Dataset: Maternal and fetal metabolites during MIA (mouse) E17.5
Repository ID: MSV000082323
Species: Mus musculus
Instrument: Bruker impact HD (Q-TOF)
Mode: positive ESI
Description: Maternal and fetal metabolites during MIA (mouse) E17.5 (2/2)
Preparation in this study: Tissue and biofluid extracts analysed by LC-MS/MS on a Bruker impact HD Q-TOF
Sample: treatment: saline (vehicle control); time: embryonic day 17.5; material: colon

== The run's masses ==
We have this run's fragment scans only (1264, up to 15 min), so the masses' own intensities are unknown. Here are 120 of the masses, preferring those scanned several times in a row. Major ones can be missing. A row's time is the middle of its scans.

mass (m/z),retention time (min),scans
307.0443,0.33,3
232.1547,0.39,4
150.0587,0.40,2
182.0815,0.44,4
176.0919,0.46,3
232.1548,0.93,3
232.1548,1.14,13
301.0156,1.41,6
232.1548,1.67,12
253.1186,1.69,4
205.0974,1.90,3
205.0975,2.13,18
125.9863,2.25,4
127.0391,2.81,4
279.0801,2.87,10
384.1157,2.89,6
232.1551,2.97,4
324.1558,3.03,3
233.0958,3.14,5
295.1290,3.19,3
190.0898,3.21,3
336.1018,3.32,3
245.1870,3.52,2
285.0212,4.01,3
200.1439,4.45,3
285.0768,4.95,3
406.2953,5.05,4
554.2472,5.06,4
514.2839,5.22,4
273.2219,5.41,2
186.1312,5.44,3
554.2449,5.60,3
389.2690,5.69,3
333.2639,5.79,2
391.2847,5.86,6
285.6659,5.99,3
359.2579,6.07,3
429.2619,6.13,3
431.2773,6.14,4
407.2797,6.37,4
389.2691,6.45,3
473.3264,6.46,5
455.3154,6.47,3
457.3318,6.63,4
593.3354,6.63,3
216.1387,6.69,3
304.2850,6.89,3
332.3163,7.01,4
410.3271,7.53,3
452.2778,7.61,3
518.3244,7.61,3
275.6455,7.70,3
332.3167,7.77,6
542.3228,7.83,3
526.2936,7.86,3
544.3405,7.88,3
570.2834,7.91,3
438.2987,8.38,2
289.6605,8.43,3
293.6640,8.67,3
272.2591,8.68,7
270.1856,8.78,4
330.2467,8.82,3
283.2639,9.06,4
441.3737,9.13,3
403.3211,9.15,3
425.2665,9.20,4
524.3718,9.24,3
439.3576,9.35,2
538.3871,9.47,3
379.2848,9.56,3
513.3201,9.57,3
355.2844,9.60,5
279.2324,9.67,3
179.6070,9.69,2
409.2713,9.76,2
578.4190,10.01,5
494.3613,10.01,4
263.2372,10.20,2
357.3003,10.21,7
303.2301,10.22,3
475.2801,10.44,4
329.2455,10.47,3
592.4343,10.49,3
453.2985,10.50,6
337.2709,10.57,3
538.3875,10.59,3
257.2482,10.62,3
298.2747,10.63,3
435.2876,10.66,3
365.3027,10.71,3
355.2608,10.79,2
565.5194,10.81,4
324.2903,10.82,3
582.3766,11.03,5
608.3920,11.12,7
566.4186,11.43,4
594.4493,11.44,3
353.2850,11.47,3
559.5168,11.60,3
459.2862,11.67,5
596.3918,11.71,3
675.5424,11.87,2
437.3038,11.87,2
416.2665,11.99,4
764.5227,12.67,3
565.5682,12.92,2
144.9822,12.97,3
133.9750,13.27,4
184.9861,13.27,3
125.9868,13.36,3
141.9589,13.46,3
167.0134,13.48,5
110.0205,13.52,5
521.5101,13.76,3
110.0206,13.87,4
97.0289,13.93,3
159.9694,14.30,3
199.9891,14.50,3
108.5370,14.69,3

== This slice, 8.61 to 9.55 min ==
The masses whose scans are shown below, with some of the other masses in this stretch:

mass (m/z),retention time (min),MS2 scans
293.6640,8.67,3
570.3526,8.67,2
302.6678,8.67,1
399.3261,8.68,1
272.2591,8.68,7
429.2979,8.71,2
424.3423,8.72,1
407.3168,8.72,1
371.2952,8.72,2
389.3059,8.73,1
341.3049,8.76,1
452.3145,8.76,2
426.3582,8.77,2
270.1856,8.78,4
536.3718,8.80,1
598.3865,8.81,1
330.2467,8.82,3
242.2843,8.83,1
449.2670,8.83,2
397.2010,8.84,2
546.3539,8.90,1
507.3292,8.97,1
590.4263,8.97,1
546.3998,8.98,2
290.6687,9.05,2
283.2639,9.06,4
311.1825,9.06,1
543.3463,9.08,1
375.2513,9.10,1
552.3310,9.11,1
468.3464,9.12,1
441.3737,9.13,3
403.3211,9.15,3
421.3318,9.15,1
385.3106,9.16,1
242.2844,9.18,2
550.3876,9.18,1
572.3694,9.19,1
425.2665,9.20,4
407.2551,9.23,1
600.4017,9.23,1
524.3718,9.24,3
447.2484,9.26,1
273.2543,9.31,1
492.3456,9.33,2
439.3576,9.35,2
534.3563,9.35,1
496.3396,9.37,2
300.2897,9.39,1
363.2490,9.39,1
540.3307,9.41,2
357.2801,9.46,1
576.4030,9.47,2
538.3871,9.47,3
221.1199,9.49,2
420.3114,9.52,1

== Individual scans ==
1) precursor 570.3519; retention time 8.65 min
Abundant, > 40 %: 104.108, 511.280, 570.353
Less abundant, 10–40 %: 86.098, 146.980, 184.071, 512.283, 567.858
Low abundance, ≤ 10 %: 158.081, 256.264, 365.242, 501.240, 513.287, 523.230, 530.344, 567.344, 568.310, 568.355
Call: Ion C28H54NNaO7P+, likely [M+Na]+ of C28H54NO7P; structure open.
Fragment ions:
- 104.108 C5H14NO+
- 158.081 C7H12NO3+
- 256.264 C16H34NO+
- 511.280 C25H45NaO7P+ (loss of C3H9N)
- 570.353 C28H54NNaO7P+ (precursor)

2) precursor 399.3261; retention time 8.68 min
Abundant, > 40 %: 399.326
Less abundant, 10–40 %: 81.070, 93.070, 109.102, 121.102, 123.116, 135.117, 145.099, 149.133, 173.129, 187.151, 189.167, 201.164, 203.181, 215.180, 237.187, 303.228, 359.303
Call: The ion is C27H43O2+.

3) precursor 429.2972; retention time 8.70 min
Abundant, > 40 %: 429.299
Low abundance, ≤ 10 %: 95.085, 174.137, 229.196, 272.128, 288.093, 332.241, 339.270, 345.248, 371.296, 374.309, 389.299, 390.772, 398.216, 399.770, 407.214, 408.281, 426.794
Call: The ion is C25H42NaO4+. This ion alone may not settle the call.

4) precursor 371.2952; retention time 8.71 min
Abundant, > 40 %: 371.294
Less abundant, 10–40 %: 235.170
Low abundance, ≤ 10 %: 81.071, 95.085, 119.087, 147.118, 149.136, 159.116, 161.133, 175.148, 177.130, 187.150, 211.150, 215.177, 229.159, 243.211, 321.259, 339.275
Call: The ion is C25H39O2+. A better scan would help confirm this.

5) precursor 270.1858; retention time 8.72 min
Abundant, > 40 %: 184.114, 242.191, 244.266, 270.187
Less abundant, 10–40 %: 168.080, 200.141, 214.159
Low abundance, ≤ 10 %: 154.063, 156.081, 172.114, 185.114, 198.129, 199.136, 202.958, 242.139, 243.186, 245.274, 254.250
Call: The ion is C18H24NO+. A better scan would help confirm this.

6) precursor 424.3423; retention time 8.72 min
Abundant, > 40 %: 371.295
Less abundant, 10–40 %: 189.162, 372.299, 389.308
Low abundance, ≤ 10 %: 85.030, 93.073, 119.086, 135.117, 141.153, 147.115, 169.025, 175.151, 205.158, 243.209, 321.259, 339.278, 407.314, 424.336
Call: Ion C25H46NO4+, likely [M+NH4]+ of C25H42O4; structure open.
Candidates for C25H42O4 [M+NH4]+, with the chance of each:
- 23% Methyl Deoxycholate, COC(=O)CCC(C)C1CCC2C3CCC4CC(O)CCC4(C)C3CC(O)C12C
- 13% COC(=O)CCC(C)C1CCC2C3C(O)CC4CC(O)CCC4(C)C3CCC12C
- 64% not listed
Fragment ions:
- 119.086 C9H11+
- 135.117 C10H15+
- 321.259 C24H33+
- 371.295 C25H39O2+ (loss of 2 H2O + NH3)

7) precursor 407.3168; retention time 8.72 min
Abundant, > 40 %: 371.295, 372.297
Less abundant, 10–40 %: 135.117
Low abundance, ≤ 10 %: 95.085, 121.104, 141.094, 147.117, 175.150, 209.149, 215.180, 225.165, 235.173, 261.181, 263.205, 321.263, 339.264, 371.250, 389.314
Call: Appears at about the same time as scan 6, and the two masses fit one molecule, C25H42O4, as [M+NH4]+ there and [M+H]+ here. So this ion is probably C25H43O4+.
Candidates for C25H42O4 [M+H]+, with the chance of each:
- 19% COC(=O)CCC(C)C1CCC2C3C(O)CC4CC(O)CCC4(C)C3CCC12C
- 18% Methyl Deoxycholate, COC(=O)CCC(C)C1CCC2C3CCC4CC(O)CCC4(C)C3CC(O)C12C
- 8% CC(CC(C)C1CCC2C3C(O)CC4CC(O)CCC4(C)C3CCC12C)C(=O)O
- 6% COC(=O)CCC(C)C1CCC2C3CC(O)C4CC(O)CCC4(C)C3CCC12C
- 4% COC(=O)CCC(C)C1CCC2C3CCC4CC(O)CC(O)C4(C)C3CCC12C
- 45% not listed
Fragment ions:
- 95.085 C7H11+
- 135.117 C10H15+
- 147.117 C11H15+
- 215.180 C16H23+
- 371.295 C25H39O2+ (loss of 2 H2O)

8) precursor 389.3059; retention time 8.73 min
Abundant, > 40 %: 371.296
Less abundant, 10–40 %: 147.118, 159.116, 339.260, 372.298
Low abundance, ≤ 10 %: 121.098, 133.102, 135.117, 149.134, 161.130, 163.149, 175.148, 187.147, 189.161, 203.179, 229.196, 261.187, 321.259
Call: Appears at about the same time as scan 6, and together they fit one molecule, C25H42O4, as [M+NH4]+ there and [M+H-H2O]+ here. The ion is then C25H41O3+.
Candidates, with the chance of each:
- 9% COC(=O)CCC(C)C1CCC2C3CC(O)C4CC(O)CCC4(C)C3CCC12C as [M+H-H2O]+
- 8% COC(=O)CCC(C)C1CCC2C3CC=C4CC(O)CCC4(C)C3CCC12C as [M+H]+
- 83% not listed
Fragment ions:
- 133.102 C10H13+
- 135.117 C10H15+
- 147.118 C11H15+
- 163.149 C12H19+
- 175.148 C13H19+
- 203.179 C15H23+
- 229.196 C17H25+
- 321.259 C24H33+
- 371.296 C25H39O2+ (loss of H2O)

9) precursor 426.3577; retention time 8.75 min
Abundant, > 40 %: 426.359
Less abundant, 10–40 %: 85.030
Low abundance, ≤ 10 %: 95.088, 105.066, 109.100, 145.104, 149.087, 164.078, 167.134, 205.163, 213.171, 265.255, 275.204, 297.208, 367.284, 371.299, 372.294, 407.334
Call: The ion is C25H48NO4+.

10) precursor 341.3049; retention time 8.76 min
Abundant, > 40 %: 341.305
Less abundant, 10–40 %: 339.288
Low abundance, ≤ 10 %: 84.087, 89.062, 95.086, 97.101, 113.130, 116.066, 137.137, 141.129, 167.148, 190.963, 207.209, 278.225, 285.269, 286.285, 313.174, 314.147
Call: Ion formula probably C21H41O3+. A better scan would help confirm this.

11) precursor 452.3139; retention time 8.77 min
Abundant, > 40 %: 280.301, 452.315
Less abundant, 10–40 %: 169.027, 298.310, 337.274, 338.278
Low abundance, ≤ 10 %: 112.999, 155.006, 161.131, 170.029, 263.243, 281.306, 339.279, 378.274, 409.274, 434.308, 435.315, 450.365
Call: Ion formula probably C22H47NO6P+. This spectrum alone may not be enough to confirm it.
Fragment ions:
- 112.999 CH6O4P+
- 169.027 C4H10O5P+
- 280.301 C19H38N+
- 298.310 C19H40NO+
- 337.274 C21H37O3+
- 452.315 C22H47NO6P+ (precursor)

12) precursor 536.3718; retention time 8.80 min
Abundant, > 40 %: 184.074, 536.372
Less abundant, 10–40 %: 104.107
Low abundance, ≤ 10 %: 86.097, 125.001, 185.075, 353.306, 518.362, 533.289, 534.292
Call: Lipid: LPC 19:1 (C27H54NO7P, [M+H]+).
Fragment ions:
- 104.107 C5H14NO+
- 125.001 C2H6O4P+
- 184.074 C5H15NO4P+
- 353.306 C22H41O3+
- 518.362 C27H53NO6P+ (loss of H2O)
- 536.372 C27H55NO7P+ (precursor)

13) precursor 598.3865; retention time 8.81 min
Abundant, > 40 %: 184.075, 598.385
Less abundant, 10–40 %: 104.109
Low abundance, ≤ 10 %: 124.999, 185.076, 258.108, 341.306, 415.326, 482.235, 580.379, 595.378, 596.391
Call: Ion C32H57NO7P+, likely [M+H]+ of C32H56NO7P; structure open. Class: Glycerophospholipids. A better scan would help confirm this.
Fragment ions:
- 184.075 C5H15NO4P+
- 341.306 C21H41O3+
- 580.379 C32H55NO6P+ (loss of H2O)
- 598.385 C32H57NO7P+ (precursor)

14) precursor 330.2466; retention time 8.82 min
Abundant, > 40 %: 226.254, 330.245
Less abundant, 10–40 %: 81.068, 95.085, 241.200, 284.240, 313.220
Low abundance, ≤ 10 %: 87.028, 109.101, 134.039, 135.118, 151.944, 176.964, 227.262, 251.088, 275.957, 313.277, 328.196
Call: Ion formula probably C18H36NO2S+.
Fragment ions:
- 109.101 C8H13+
- 135.118 C10H15+
- 226.254 C15H32N+
- 241.200 C15H29S+ (loss of C3H7NO2)
- 313.220 C18H33O2S+ (loss of NH3)
- 330.245 C18H36NO2S+ (precursor)

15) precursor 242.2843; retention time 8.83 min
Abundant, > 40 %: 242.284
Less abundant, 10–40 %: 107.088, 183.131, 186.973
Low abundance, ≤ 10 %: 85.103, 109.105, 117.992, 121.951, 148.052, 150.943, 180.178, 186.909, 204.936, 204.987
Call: Ion formula probably C16H36N+.

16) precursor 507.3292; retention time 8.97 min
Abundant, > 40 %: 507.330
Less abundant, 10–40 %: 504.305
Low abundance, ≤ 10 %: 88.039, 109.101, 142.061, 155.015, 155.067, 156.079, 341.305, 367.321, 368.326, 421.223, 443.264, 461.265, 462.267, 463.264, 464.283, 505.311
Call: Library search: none. No confident formula. Fragments with one fitting formula: 109.101 C8H13+.

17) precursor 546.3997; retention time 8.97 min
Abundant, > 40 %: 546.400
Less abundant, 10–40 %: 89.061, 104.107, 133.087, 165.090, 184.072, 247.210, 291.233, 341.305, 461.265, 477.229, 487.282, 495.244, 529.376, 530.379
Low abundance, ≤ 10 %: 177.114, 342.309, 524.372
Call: Ion formula probably C29H56NO8+.

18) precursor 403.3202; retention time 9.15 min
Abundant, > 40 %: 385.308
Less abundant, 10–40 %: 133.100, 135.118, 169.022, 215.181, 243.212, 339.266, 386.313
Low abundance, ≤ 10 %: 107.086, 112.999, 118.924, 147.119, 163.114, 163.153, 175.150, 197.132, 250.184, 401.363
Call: Ion formula probably C26H43O3+.

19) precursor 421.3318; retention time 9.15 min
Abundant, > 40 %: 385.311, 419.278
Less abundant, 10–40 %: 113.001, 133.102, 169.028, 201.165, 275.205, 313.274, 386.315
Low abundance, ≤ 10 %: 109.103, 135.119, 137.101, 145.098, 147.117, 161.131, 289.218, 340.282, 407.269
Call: The ion is C26H45O4+. Class: Steroids and steroid derivatives.
Candidates for C26H44O4 [M+H]+, with the chance of each:
- 10% Obeticholic acid, CCC1C(O)C2C3CCC(C(C)CCC(=O)O)C3(C)CCC2C2(C)CCC(O)CC12
- 9% CCC1(O)CC2CC(O)CCC2(C)C2CCC3(C)C(C(C)CCC(=O)O)CCC3C21
- 8% CCOC(=O)CCC(C)C1CCC2C3CCC4CC(O)CCC4(C)C3CC(O)C12C
- 4% CCOC(=O)CCC(C)C1CCC2C3C(O)CC4CC(O)CCC4(C)C3CCC12C
- 69% not listed
Fragment ions:
- 133.102 C10H13+
- 147.117 C11H15+
- 201.165 C15H21+
- 289.218 C19H29O2+
- 313.274 C19H37O3+
- 385.311 C26H41O2+ (loss of 2 H2O)

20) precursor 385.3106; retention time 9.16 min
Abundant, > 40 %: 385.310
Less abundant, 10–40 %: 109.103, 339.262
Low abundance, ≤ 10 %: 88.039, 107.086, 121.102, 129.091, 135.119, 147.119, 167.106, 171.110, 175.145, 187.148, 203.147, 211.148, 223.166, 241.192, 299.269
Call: Ion formula probably C26H41O2+.

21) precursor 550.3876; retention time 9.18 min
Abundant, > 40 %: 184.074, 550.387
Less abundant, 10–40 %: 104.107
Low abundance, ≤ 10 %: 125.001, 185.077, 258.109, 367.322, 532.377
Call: Fragments are those of a lysophosphatidylcholine. Mass fits LPC 20:1, C28H56NO7P, as [M+H]+.
Fragment ions:
- 104.107 C5H14NO+
- 125.001 C2H6O4P+
- 184.074 C5H15NO4P+
- 367.322 C23H43O3+
- 532.377 C28H55NO6P+ (loss of H2O)
- 550.387 C28H57NO7P+ (precursor)

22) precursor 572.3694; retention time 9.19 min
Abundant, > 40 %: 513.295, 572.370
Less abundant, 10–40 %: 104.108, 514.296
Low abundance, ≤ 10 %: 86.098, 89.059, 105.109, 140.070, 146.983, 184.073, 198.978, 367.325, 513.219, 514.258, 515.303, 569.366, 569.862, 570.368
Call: Appears at about the same time as scan 21, and together they fit one molecule, C28H56NO7P, as [M+H]+ there and [M+Na]+ here. That would make the ion C28H56NNaO7P+.

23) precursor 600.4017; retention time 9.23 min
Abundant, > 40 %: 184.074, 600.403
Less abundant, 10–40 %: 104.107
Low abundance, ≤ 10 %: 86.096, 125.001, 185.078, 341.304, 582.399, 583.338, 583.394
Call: [M+H]+ of LPC 24:4, C32H58NO7P (rule-based lipid annotation).
Fragment ions:
- 104.107 C5H14NO+
- 184.074 C5H15NO4P+
- 600.403 C32H59NO7P+ (precursor)

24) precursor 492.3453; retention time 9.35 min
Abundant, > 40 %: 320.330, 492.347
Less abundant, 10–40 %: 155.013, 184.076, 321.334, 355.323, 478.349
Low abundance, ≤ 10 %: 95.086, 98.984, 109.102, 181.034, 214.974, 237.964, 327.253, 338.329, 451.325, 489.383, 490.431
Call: Ion formula probably C25H51NO6P+. A better scan would help confirm this.

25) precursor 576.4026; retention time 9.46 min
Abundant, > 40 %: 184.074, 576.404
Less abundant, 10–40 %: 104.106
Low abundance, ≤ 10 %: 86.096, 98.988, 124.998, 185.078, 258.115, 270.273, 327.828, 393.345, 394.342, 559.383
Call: Fragments are those of a lysophosphatidylcholine. Mass fits LPC 22:2, C30H58NO7P, as [M+H]+.
Fragment ions:
- 86.096 C5H12N+
- 184.074 C5H15NO4P+
- 576.404 C30H59NO7P+ (precursor)

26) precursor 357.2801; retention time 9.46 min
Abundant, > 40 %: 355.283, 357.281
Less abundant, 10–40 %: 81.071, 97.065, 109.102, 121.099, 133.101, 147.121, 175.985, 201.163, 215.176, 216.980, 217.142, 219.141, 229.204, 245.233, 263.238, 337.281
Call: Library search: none. No confident formula. Fragments with one fitting formula: 133.101 C10H13+, 109.102 C8H13+, 97.065 C6H9O+, 81.071 C6H9+.

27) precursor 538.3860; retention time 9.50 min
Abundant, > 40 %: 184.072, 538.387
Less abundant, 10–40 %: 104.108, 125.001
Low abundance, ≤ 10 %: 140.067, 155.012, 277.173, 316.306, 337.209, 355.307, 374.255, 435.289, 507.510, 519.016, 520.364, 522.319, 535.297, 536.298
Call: Fragments are those of a lysophosphatidylcholine. Mass fits LPC 19:0, C27H56NO7P, as [M+H]+.
Fragment ions:
- 435.289 C22H44O6P+
- 538.387 C27H57NO7P+ (precursor)

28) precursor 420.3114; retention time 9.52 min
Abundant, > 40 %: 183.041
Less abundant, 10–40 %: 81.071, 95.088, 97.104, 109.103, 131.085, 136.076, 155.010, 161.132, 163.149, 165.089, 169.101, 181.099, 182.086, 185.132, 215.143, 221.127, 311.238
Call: Ion formula probably C25H42NO4+. Much of the strong signal is not assigned to this ion.

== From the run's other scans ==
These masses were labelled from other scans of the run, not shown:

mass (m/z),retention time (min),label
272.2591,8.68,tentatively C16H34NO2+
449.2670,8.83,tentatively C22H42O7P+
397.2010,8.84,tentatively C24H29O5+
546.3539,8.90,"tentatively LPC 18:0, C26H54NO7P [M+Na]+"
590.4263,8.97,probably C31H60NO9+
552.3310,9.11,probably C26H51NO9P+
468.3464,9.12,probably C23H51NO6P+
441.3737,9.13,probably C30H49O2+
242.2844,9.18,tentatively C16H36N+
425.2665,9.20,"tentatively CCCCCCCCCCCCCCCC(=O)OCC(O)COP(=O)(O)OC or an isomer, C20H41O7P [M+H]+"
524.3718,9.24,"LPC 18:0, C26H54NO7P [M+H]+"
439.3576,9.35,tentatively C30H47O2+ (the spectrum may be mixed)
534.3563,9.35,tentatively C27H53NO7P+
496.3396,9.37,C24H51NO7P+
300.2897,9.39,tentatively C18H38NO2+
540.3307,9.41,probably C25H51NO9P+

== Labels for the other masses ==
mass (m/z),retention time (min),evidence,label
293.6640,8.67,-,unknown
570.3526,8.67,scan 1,probably C28H54NO7P [M+Na]+
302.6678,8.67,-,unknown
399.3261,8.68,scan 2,probably C27H43O2+
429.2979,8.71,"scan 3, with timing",probably [M+Na]+ of the molecule that gives 407.3168 (C25H42O4)
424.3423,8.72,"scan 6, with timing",probably [M+NH4]+ of the molecule that gives 407.3168 (C25H42O4)
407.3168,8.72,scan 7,probably C25H42O4 [M+H]+
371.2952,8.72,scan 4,probably C25H39O2+
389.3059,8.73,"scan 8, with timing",probably [M+H-H2O]+ of the molecule that gives 407.3168 (C25H42O4)
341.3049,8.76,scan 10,tentatively C21H41O3+
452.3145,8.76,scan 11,tentatively C22H47NO6P+
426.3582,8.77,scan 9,probably C25H48NO4+
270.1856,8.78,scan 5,probably C18H24NO+
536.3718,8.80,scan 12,"LPC 19:1, C27H54NO7P [M+H]+"
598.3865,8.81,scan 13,probably C32H56NO7P [M+H]+
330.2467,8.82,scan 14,tentatively C18H36NO2S+
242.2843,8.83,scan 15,tentatively C16H36N+
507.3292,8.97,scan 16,unknown
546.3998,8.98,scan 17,tentatively C29H56NO8+
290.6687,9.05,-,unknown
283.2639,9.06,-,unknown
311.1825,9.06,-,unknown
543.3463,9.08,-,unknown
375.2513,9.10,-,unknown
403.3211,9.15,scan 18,tentatively C26H43O3+
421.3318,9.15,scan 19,C26H45O4+
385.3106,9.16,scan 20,tentatively C26H41O2+
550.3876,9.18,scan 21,"LPC 20:1, C28H56NO7P [M+H]+"
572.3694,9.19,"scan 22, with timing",probably [M+Na]+ of the molecule that gives 550.3876 (LPC 20:1)
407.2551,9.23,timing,probably [M+H-H2O]+ of the molecule that gives 425.2665 (tentatively CCCCCCCCCCCCCCCC(=O)OCC(O)COP(=O)(O)OC or an isomer)
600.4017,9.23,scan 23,"LPC 24:4, C32H58NO7P [M+H]+"
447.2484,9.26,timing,probably [M+Na]+ of the molecule that gives 425.2665 (tentatively CCCCCCCCCCCCCCCC(=O)OCC(O)COP(=O)(O)OC or an isomer)
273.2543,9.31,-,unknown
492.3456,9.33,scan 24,tentatively C25H51NO6P+
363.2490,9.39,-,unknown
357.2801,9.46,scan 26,unknown
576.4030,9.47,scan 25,"LPC 22:2, C30H58NO7P [M+H]+"
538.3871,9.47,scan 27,"LPC 19:0, C27H56NO7P [M+H]+"
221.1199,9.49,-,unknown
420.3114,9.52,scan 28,tentatively C25H42NO4+ (the spectrum may be mixed)

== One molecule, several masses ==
- At 8.72 min, 4 masses probably come from one molecule, C25H42O4: 407.3168 [M+H]+, 429.2979 [M+Na]+, 424.3423 [M+NH4]+ and 389.3059 [M+H-H2O]+.
- At 9.18 min, 2 masses probably come from one molecule, LPC 20:1 (C28H56NO7P): 550.3876 [M+H]+ and 572.3694 [M+Na]+.
- At 9.20 min, 3 masses probably come from one molecule, tentatively CCCCCCCCCCCCCCCC(=O)OCC(O)COP(=O)(O)OC or an isomer (C20H41O7P): 425.2665 [M+H]+, 447.2484 [M+Na]+ and 407.2551 [M+H-H2O]+.